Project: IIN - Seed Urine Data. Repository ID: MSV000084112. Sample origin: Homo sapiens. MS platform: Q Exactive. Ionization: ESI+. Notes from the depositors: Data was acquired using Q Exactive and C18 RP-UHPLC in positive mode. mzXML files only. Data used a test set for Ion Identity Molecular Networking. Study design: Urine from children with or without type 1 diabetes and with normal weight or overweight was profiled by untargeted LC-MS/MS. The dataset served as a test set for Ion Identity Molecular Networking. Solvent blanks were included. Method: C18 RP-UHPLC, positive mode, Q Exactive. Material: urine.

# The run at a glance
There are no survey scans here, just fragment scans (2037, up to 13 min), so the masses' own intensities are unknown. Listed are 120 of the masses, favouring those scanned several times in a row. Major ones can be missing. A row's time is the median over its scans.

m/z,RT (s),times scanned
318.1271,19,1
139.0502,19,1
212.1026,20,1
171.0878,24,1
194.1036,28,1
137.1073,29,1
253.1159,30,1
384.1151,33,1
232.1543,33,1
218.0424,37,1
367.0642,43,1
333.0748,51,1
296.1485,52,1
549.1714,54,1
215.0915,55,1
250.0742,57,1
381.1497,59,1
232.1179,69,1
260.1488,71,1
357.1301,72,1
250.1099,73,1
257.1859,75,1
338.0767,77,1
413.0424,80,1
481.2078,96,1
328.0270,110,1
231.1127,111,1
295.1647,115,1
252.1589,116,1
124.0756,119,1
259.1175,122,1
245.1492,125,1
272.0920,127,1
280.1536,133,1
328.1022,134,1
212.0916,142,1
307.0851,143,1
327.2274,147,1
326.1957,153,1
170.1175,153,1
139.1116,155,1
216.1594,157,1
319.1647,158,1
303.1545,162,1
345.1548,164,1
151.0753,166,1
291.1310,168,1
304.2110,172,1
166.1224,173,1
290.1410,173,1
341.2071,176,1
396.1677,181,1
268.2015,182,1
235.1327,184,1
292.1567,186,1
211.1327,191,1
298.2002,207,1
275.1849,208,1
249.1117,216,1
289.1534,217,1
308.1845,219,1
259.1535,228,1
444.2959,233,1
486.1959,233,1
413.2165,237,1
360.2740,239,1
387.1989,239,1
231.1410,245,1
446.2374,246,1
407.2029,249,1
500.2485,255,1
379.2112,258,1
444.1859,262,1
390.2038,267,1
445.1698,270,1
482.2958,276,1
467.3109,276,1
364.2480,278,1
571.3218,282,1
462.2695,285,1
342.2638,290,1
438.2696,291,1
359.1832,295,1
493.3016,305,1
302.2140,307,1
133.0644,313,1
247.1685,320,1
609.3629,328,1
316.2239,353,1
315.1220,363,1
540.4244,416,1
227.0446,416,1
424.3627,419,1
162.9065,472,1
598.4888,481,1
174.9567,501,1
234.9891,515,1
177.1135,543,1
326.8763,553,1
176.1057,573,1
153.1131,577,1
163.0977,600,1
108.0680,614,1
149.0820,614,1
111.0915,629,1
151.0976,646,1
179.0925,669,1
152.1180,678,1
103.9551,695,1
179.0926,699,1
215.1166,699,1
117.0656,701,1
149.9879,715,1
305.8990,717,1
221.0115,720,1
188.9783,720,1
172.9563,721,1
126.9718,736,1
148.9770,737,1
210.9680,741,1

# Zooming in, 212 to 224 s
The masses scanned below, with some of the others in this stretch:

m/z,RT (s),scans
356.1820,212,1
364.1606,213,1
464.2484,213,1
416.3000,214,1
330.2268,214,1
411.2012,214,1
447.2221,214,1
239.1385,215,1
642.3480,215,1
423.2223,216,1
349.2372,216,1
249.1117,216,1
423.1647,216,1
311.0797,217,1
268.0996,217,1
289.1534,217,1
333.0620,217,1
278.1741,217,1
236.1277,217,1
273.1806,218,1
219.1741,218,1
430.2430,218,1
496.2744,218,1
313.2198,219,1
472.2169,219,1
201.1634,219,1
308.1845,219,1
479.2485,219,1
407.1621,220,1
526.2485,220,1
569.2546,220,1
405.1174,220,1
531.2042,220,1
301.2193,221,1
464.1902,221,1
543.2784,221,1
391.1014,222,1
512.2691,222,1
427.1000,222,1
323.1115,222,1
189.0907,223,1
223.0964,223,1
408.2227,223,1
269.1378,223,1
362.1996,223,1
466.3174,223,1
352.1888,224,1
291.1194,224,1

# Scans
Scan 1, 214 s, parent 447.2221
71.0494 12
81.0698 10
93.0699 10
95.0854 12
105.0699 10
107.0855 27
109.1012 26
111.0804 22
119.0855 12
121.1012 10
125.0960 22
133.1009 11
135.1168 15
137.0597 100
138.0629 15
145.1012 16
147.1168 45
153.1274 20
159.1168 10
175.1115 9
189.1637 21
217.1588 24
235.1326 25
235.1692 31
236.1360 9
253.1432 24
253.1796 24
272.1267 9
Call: Ion C21H35O10+, likely [M+H]+ of C21H34O10; structure open.
Peak formulas, by exact mass:
  71.0494 = C4H7O+
  81.0698 = C6H9+
  93.0699 = C7H9+
  95.0854 = C7H11+
  105.0699 = C8H9+
  107.0855 = C8H11+
  109.1012 = C8H13+
  111.0804 = C7H11O+
  119.0855 = C9H11+
  121.1012 = C9H13+
  125.0960 = C8H13O+
  133.1009 = C10H13+
  135.1168 = C10H15+
  137.0597 = C8H9O2+
  145.1012 = C11H13+
  147.1168 = C11H15+
  153.1274 = C10H17O+
  159.1168 = C12H15+
  175.1115 = C12H15O+
  189.1637 = C14H21+
  217.1588 = C15H21O+
  235.1326 = C14H19O3+
  235.1692 = C15H23O2+
  253.1432 = C14H21O4+
  253.1796 = C15H25O3+

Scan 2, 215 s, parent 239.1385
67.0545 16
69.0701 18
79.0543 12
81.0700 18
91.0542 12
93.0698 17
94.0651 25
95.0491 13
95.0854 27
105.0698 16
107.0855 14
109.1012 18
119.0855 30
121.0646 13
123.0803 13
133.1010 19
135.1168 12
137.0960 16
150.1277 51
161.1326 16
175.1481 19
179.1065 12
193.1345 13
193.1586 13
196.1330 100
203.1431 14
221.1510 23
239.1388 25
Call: Ion C12H19N2O3+, likely [M+H]+ of C12H18N2O3; structure open.
Peak formulas, by exact mass:
  67.0545 = C5H7+
  69.0701 = C5H9+
  79.0543 = C6H7+
  81.0700 = C6H9+
  91.0542 = C7H7+
  93.0698 = C7H9+
  94.0651 = C6H8N+
  95.0491 = C6H7O+
  95.0854 = C7H11+
  105.0698 = C8H9+
  107.0855 = C8H11+
  109.1012 = C8H13+
  119.0855 = C9H11+
  121.0646 = C8H9O+
  123.0803 = C8H11O+
  133.1010 = C10H13+
  135.1168 = C10H15+
  137.0960 = C9H13O+
  150.1277 = C10H16N+ (C2H3NO3 lost)
  179.1065 = C11H15O2+ (CH4N2O lost)
  193.1345 = C11H17N2O+ (CH2O2 lost)
  196.1330 = C11H18NO2+ (HNCO lost)
  239.1388 = C12H19N2O3+ precursor

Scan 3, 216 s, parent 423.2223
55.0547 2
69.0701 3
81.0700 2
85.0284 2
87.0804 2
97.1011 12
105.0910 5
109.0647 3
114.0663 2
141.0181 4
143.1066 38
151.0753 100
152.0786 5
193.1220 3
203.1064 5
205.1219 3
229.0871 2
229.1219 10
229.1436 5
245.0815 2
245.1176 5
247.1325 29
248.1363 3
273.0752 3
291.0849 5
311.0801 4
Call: Low-mass fragments fit 143.1066 C8H15O2+, 105.0910 C5H13O2+, 97.1011 C7H13+. No confident formula. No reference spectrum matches.

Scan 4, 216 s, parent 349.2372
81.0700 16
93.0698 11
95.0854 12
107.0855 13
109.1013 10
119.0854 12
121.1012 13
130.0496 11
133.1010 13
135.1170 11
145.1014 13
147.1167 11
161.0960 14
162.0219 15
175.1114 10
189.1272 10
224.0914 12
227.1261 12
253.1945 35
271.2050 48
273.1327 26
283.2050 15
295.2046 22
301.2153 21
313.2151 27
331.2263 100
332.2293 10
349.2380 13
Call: The ion is C21H33O4+.
Peak formulas, by exact mass:
  81.0700 = C6H9+
  93.0698 = C7H9+
  95.0854 = C7H11+
  107.0855 = C8H11+
  109.1013 = C8H13+
  119.0854 = C9H11+
  121.1012 = C9H13+
  133.1010 = C10H13+
  135.1170 = C10H15+
  145.1014 = C11H13+
  147.1167 = C11H15+
  161.0960 = C11H13O+
  175.1114 = C12H15O+
  189.1272 = C13H17O+
  253.1945 = C19H25+
  271.2050 = C19H27O+ (C2H6O3 lost)
  283.2050 = C20H27O+
  295.2046 = C21H27O+ (3 H2O lost)
  301.2153 = C20H29O2+ (CH4O2 lost)
  313.2151 = C21H29O2+ (2 H2O lost)
  331.2263 = C21H31O3+ (H2O lost)
  349.2380 = C21H33O4+ precursor

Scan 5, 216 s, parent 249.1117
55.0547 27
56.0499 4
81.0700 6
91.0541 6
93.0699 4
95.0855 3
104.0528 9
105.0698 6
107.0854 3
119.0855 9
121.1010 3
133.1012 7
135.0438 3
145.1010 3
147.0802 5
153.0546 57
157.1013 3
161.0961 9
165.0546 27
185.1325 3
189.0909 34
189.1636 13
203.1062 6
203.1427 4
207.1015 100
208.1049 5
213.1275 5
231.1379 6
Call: The ion is C14H17O4+.
Peak formulas, by exact mass:
  55.0547 = C4H7+
  81.0700 = C6H9+
  91.0541 = C7H7+
  93.0699 = C7H9+
  105.0698 = C8H9+
  119.0855 = C9H11+
  133.1012 = C10H13+
  147.0802 = C10H11O+
  153.0546 = C8H9O3+ (C6H8O lost)
  161.0961 = C11H13O+ (C3H4O3 lost)
  165.0546 = C9H9O3+ (C5H8O lost)
  189.0909 = C12H13O2+ (C2H4O2 lost)
  203.1062 = C13H15O2+ (CH2O2 lost)
  207.1015 = C12H15O3+ (C2H2O lost)

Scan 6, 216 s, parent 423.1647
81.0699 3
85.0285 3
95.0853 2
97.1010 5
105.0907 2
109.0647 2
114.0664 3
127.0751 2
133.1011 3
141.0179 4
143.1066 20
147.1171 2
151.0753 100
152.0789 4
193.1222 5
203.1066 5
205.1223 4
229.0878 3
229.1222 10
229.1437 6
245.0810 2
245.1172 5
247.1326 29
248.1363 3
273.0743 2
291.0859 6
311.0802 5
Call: The ion is C21H27O9+.
Peak formulas, by exact mass:
  97.1010 = C7H13+
  143.1066 = C8H15O2+
  151.0753 = C9H11O2+
  193.1222 = C12H17O2+
  203.1066 = C13H15O2+
  229.1222 = C15H17O2+
  229.1437 = C12H21O4+
  245.1172 = C15H17O3+
  247.1326 = C15H19O3+
  291.0859 = C15H15O6+

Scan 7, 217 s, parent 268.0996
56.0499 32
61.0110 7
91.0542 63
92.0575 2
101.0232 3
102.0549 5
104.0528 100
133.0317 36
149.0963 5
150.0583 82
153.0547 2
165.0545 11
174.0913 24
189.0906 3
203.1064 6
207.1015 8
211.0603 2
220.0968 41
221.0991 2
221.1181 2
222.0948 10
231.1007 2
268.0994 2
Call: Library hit: CSCCC(NC(=O)Cc1ccccc1)C(=O)O; C13H17NO3S; [M+H]+.
Peak formulas, by exact mass:
  56.0499 = C3H6N+
  61.0110 = C2H5S+
  91.0542 = C7H7+ benzyl/tropylium
  102.0549 = C4H8NO2+
  104.0528 = C4H10NS+
  133.0317 = C5H9O2S+ (*C(CCSC)C(=O)O)
  150.0583 = C5H12NO2S+ (*NC(CCSC)C(=O)O)
  174.0913 = C11H12NO+ (C2H6O2S lost)
  220.0968 = C12H14NO3+ (CH4S lost)
  222.0948 = C12H16NOS+ (CH2O2 lost)
  268.0994 = C13H18NO3S+ precursor

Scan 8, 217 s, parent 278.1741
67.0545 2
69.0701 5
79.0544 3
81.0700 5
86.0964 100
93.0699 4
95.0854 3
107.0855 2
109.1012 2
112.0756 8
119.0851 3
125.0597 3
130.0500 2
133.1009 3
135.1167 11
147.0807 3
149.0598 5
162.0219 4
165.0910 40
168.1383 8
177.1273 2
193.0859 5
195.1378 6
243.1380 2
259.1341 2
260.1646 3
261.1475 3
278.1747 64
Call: Tentative composition C16H24NO3+.
Peak formulas, by exact mass:
  69.0701 = C5H9+
  81.0700 = C6H9+
  86.0964 = C5H12N+
  112.0756 = C6H10NO+
  135.1167 = C10H15+
  149.0598 = C9H9O2+
  165.0910 = C10H13O2+
  168.1383 = C10H18NO+
  193.0859 = C11H13O3+ (C5H11N lost)
  195.1378 = C12H19O2+ (C4H5NO lost)
  278.1747 = C16H24NO3+ precursor

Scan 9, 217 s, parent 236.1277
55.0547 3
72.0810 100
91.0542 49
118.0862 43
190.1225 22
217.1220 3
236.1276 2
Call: Level 2: C13H17NO3 | [M+H]+ | CC(C)C(NC(=O)Cc1ccccc1)C(=O)O.
Peak formulas, by exact mass:
  55.0547 = C4H7+
  72.0810 = C4H10N+ valine immonium
  91.0542 = C7H7+ benzyl/tropylium
  118.0862 = C5H12NO2+ (*NC(C(=O)O)C(C)C)
  190.1225 = C12H16NO+ (CH2O2 lost)
  236.1276 = C13H18NO3+ precursor

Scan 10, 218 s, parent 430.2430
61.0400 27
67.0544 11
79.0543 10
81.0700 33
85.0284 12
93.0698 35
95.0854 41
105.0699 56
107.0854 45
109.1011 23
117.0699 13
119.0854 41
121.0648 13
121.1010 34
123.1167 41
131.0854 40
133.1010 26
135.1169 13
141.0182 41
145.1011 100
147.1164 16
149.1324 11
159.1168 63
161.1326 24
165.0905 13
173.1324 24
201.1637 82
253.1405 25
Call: Ion C21H36NO8+, likely [M+NH4]+ of C21H32O8; structure open.
Peak formulas, by exact mass:
  67.0544 = C5H7+
  79.0543 = C6H7+
  81.0700 = C6H9+
  85.0284 = C4H5O2+
  93.0698 = C7H9+
  95.0854 = C7H11+
  105.0699 = C8H9+
  107.0854 = C8H11+
  109.1011 = C8H13+
  117.0699 = C9H9+
  119.0854 = C9H11+
  121.0648 = C8H9O+
  121.1010 = C9H13+
  123.1167 = C9H15+
  131.0854 = C10H11+
  133.1010 = C10H13+
  135.1169 = C10H15+
  141.0182 = C6H5O4+
  145.1011 = C11H13+
  147.1164 = C11H15+
  149.1324 = C11H17+
  159.1168 = C12H15+
  161.1326 = C12H17+
  165.0905 = C10H13O2+
  173.1324 = C13H17+
  201.1637 = C15H21+

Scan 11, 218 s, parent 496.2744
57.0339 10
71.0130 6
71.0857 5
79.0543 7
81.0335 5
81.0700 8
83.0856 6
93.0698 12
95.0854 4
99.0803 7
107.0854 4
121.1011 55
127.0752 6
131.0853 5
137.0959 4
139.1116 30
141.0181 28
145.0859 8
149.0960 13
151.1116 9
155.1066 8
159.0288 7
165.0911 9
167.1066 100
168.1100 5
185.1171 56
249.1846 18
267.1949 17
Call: Ion C22H42NO11+, likely [M+NH4]+ of C22H38O11; structure open.
Peak formulas, by exact mass:
  57.0339 = C3H5O+
  71.0130 = C3H3O2+
  71.0857 = C5H11+
  79.0543 = C6H7+
  81.0335 = C5H5O+
  81.0700 = C6H9+
  83.0856 = C6H11+
  93.0698 = C7H9+
  95.0854 = C7H11+
  99.0803 = C6H11O+
  107.0854 = C8H11+
  121.1011 = C9H13+
  127.0752 = C7H11O2+
  131.0853 = C10H11+
  137.0959 = C9H13O+
  139.1116 = C9H15O+
  141.0181 = C6H5O4+
  145.0859 = C7H13O3+
  149.0960 = C10H13O+
  151.1116 = C10H15O+
  155.1066 = C9H15O2+
  159.0288 = C6H7O5+
  165.0911 = C10H13O2+
  167.1066 = C10H15O2+
  185.1171 = C10H17O3+
  249.1846 = C16H25O2+
  267.1949 = C16H27O3+

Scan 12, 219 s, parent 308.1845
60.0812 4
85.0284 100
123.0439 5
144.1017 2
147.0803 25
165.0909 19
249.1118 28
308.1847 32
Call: The ion is C17H26NO4+.
Peak formulas, by exact mass:
  60.0812 = C3H10N+
  85.0284 = C4H5O2+
  123.0439 = C7H7O2+
  147.0803 = C10H11O+
  165.0909 = C10H13O2+
  249.1118 = C14H17O4+ (C3H9N lost)
  308.1847 = C17H26NO4+ precursor

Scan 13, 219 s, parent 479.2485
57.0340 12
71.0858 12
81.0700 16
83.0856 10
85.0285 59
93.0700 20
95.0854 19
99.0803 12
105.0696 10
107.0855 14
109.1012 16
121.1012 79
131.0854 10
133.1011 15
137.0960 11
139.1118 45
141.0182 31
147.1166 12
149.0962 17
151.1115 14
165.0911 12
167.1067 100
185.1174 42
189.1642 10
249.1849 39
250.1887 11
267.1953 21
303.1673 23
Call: Appears at about the same time as scan 11, and the two masses fit one molecule, C22H38O11, as [M+NH4]+ there and [M+H]+ here. So this ion is probably C22H39O11+.
Peak formulas, by exact mass:
  57.0340 = C3H5O+
  71.0858 = C5H11+
  81.0700 = C6H9+
  83.0856 = C6H11+
  85.0285 = C4H5O2+
  93.0700 = C7H9+
  95.0854 = C7H11+
  99.0803 = C6H11O+
  105.0696 = C8H9+
  107.0855 = C8H11+
  109.1012 = C8H13+
  121.1012 = C9H13+
  131.0854 = C10H11+
  133.1011 = C10H13+
  137.0960 = C9H13O+
  139.1118 = C9H15O+
  141.0182 = C6H5O4+
  147.1166 = C11H15+
  149.0962 = C10H13O+
  151.1115 = C10H15O+
  165.0911 = C10H13O2+
  167.1067 = C10H15O2+
  185.1174 = C10H17O3+
  189.1642 = C14H21+
  249.1849 = C16H25O2+
  267.1953 = C16H27O3+

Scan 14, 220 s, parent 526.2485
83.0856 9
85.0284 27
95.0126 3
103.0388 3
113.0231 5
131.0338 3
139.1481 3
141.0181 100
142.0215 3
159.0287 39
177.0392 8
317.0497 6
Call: Ion C22H40NO13+, likely [M+NH4]+ of C22H36O13; structure open.
Peak formulas, by exact mass:
  83.0856 = C6H11+
  85.0284 = C4H5O2+
  113.0231 = C5H5O3+
  141.0181 = C6H5O4+
  159.0287 = C6H7O5+
  177.0392 = C6H9O6+

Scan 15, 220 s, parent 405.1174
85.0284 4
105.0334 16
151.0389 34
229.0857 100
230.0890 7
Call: Ion C20H21O9+, likely [M+H]+ of C20H20O9; structure open.
Peak formulas, by exact mass:
  85.0284 = C4H5O2+
  105.0334 = C7H5O+
  151.0389 = C8H7O3+
  229.0857 = C14H13O3+
Candidates for C20H20O9 [M+H]+, with the chance of each:
  COc1ccc(C(=O)c2ccccc2)c(OC2OC(C(=O)O)C(O)C(O)C2O)c1 (in silico), p=0.20
  something else, p=0.80

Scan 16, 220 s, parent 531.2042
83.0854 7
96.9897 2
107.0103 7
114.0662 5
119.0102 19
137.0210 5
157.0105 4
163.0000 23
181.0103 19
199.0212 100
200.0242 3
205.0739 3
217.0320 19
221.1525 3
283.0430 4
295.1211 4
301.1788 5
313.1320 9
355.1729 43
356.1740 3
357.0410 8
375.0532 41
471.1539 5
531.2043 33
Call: Elutes with scan 14, and the two masses fit one molecule, C22H36O13, as [M+NH4]+ there and [M+Na]+ here. The ion is then C22H36NaO13+.
Peak formulas, by exact mass:
  83.0854 = C6H11+
  107.0103 = C4H4NaO2+
  119.0102 = C5H4NaO2+
  137.0210 = C5H6NaO3+
  157.0105 = C4H6NaO5+
  163.0000 = C6H4NaO4+
  181.0103 = C6H6NaO5+
  199.0212 = C6H8NaO6+
  217.0320 = C6H10NaO7+
  355.1729 = C16H28NaO7+
  357.0410 = C12H14NaO11+
  375.0532 = C12H16NaO12+
  531.2043 = C22H36NaO13+ precursor

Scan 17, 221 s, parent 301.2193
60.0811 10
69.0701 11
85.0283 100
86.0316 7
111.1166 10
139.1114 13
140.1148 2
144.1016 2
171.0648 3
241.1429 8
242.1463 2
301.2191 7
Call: Low-mass fragments fit 111.1166 C8H15+, 85.0283 C4H5O2+, 69.0701 C5H9+, 60.0811 C3H10N+. No confident formula. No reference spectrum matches.

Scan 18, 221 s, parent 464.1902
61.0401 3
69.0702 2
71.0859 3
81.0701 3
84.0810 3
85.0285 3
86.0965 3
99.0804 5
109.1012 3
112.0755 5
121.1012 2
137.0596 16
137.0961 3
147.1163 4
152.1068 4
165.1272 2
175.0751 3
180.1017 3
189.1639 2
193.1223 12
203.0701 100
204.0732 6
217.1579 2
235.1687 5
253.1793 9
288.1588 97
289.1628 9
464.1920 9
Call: Ion C23H30NO9+, likely [M+H]+ of C23H29NO9; structure open.
Peak formulas, by exact mass:
  99.0804 = C6H11O+
  112.0755 = C6H10NO+
  137.0596 = C8H9O2+
  193.1223 = C12H17O2+
  203.0701 = C12H11O3+
  235.1687 = C15H23O2+
  253.1793 = C15H25O3+
  288.1588 = C17H22NO3+
  464.1920 = C23H30NO9+ precursor
Candidates for C23H29NO9 [M+H]+, with the chance of each:
  COc1cc(C=CC=CC(=O)N2CCCCC2)ccc1OC1OC(C(=O)O)C(O)C(O)C1O (in silico), p=0.21
  COc1ccc(C=CC=CC(=O)N2CCCCC2)cc1OC1OC(C(=O)O)C(O)C(O)C1O (in silico), p=0.03
  something else, p=0.76

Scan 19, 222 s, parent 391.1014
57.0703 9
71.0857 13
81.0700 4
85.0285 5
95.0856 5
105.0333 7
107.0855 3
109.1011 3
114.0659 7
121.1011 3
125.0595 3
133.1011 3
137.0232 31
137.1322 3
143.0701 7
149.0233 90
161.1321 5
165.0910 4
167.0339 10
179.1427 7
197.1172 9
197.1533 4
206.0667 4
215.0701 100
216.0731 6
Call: Ion C19H19O9+, likely [M+H]+ of C19H18O9; structure open. Likely class: Organooxygen compounds.
Peak formulas, by exact mass:
  57.0703 = C4H9+
  71.0857 = C5H11+
  81.0700 = C6H9+
  85.0285 = C4H5O2+
  95.0856 = C7H11+
  105.0333 = C7H5O+
  137.0232 = C7H5O3+
  143.0701 = C7H11O3+
  149.0233 = C8H5O3+
  165.0910 = C10H13O2+
  167.0339 = C8H7O4+
  215.0701 = C13H11O3+

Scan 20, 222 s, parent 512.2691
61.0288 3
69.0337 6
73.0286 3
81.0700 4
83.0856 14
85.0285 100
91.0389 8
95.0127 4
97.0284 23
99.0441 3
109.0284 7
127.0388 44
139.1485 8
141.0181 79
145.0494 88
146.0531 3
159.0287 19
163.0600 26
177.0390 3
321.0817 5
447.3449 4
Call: Ion C22H42NO12+, likely [M+NH4]+ of C22H38O12; structure open.
Peak formulas, by exact mass:
  69.0337 = C4H5O+
  83.0856 = C6H11+
  85.0285 = C4H5O2+
  91.0389 = C3H7O3+
  95.0127 = C5H3O2+
  97.0284 = C5H5O2+
  109.0284 = C6H5O2+
  127.0388 = C6H7O3+
  139.1485 = C10H19+
  141.0181 = C6H5O4+
  145.0494 = C6H9O4+
  159.0287 = C6H7O5+
  163.0600 = C6H11O5+

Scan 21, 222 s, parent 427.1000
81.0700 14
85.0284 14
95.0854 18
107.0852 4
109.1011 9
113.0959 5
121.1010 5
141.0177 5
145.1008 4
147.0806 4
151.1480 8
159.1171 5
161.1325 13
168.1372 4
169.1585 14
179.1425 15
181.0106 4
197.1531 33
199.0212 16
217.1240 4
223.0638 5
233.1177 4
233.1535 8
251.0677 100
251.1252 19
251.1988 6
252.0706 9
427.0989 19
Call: Appears at about the same time as scan 15, and together they fit one molecule, C20H20O9, as [M+H]+ there and [M+Na]+ here. That would make the ion C20H20NaO9+.
Peak formulas, by exact mass:
  81.0700 = C6H9+
  85.0284 = C4H5O2+
  95.0854 = C7H11+
  107.0852 = C8H11+
  109.1011 = C8H13+
  113.0959 = C7H13O+
  121.1010 = C9H13+
  141.0177 = C6H5O4+
  145.1008 = C11H13+
  159.1171 = C12H15+
  161.1325 = C12H17+
  181.0106 = C6H6NaO5+
  199.0212 = C6H8NaO6+
  233.1177 = C14H17O3+
  251.0677 = C14H12NaO3+
  427.0989 = C20H20NaO9+ precursor
Candidates for C20H20O9 [M+Na]+, with the chance of each:
  Resveratrol-3-O-glucuronide, O=C(O)C1OC(Oc2cc(O)cc(C=Cc3ccc(O)cc3)c2)C(O)C(O)C1O, p=0.08
  Resveratrol 4'-O-glucuronide, O=C(O)C1OC(Oc2ccc(C=Cc3cc(O)cc(O)c3)cc2)C(O)C(O)C1O, p=0.05
  something else, p=0.87

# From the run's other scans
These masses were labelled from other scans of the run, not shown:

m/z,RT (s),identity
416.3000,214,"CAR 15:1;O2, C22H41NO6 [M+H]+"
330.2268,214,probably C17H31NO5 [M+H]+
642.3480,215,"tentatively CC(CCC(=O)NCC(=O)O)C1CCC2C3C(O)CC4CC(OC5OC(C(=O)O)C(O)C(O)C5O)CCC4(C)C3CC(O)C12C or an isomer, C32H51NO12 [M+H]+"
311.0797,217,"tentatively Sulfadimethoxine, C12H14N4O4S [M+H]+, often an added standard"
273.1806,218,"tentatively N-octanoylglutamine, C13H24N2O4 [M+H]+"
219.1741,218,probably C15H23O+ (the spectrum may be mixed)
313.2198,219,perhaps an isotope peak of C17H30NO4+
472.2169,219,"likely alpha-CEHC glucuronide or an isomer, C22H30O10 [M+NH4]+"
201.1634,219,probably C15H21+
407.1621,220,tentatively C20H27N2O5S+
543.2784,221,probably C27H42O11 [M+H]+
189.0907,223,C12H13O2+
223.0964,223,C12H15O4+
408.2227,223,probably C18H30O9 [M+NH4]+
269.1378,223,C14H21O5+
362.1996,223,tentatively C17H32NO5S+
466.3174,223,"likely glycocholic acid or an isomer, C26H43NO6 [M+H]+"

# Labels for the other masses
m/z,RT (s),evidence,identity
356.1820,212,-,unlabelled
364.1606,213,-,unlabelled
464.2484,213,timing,probably [M+NH4]+ of the molecule that gives 447.2221 (C21H34O10)
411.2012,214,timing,probably [M+H-2H2O]+ of the molecule that gives 447.2221 (C21H34O10)
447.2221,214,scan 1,probably C21H34O10 [M+H]+
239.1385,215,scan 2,probably C12H18N2O3 [M+H]+
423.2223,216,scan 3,unlabelled
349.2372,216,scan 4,C21H33O4+
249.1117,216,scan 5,C14H17O4+
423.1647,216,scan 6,C21H27O9+
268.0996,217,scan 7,"putatively CSCCC(NC(=O)Cc1ccccc1)C(=O)O, C13H17NO3S [M+H]+"
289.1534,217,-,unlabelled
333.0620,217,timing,"probably [M+Na]+ of the molecule that gives 311.0797 (tentatively Sulfadimethoxine), often an added standard"
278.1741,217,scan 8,tentatively C16H24NO3+
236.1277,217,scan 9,"putatively CC(C)C(NC(=O)Cc1ccccc1)C(=O)O, C13H17NO3 [M+H]+"
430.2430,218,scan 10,probably C21H32O8 [M+NH4]+
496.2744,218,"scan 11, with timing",probably [M+NH4]+ of the molecule that gives 479.2485 (C22H38O11)
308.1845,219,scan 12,C17H26NO4+
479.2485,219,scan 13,probably C22H38O11 [M+H]+
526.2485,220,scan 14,probably C22H36O13 [M+NH4]+
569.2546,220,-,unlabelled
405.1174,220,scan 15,probably C20H20O9 [M+H]+
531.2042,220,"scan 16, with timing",probably [M+Na]+ of the molecule that gives 526.2485 (C22H36O13)
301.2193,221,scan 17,unlabelled
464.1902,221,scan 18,probably C23H29NO9 [M+H]+
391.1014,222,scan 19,probably C19H18O9 [M+H]+
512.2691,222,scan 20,probably C22H38O12 [M+NH4]+
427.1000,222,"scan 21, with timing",probably [M+Na]+ of the molecule that gives 405.1174 (C20H20O9)
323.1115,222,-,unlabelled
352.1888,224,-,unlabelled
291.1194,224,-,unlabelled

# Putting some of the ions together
- At 214 s, 3 masses probably come from one molecule, C21H34O10: 447.2221 [M+H]+, 464.2484 [M+NH4]+ and 411.2012 [M+H-2H2O]+.
- At 217 s, 2 masses probably come from one molecule, tentatively Sulfadimethoxine (C12H14N4O4S), often an added standard: 311.0797 [M+H]+ and 333.0620 [M+Na]+.
- At 219 s, 2 masses probably come from one molecule, C22H38O11: 479.2485 [M+H]+ and 496.2744 [M+NH4]+.
- At 220 s, 2 masses probably come from one molecule, C22H36O13: 526.2485 [M+NH4]+ and 531.2042 [M+Na]+.
- At 220 s, 2 masses probably come from one molecule, C20H20O9: 405.1174 [M+H]+ and 427.1000 [M+Na]+.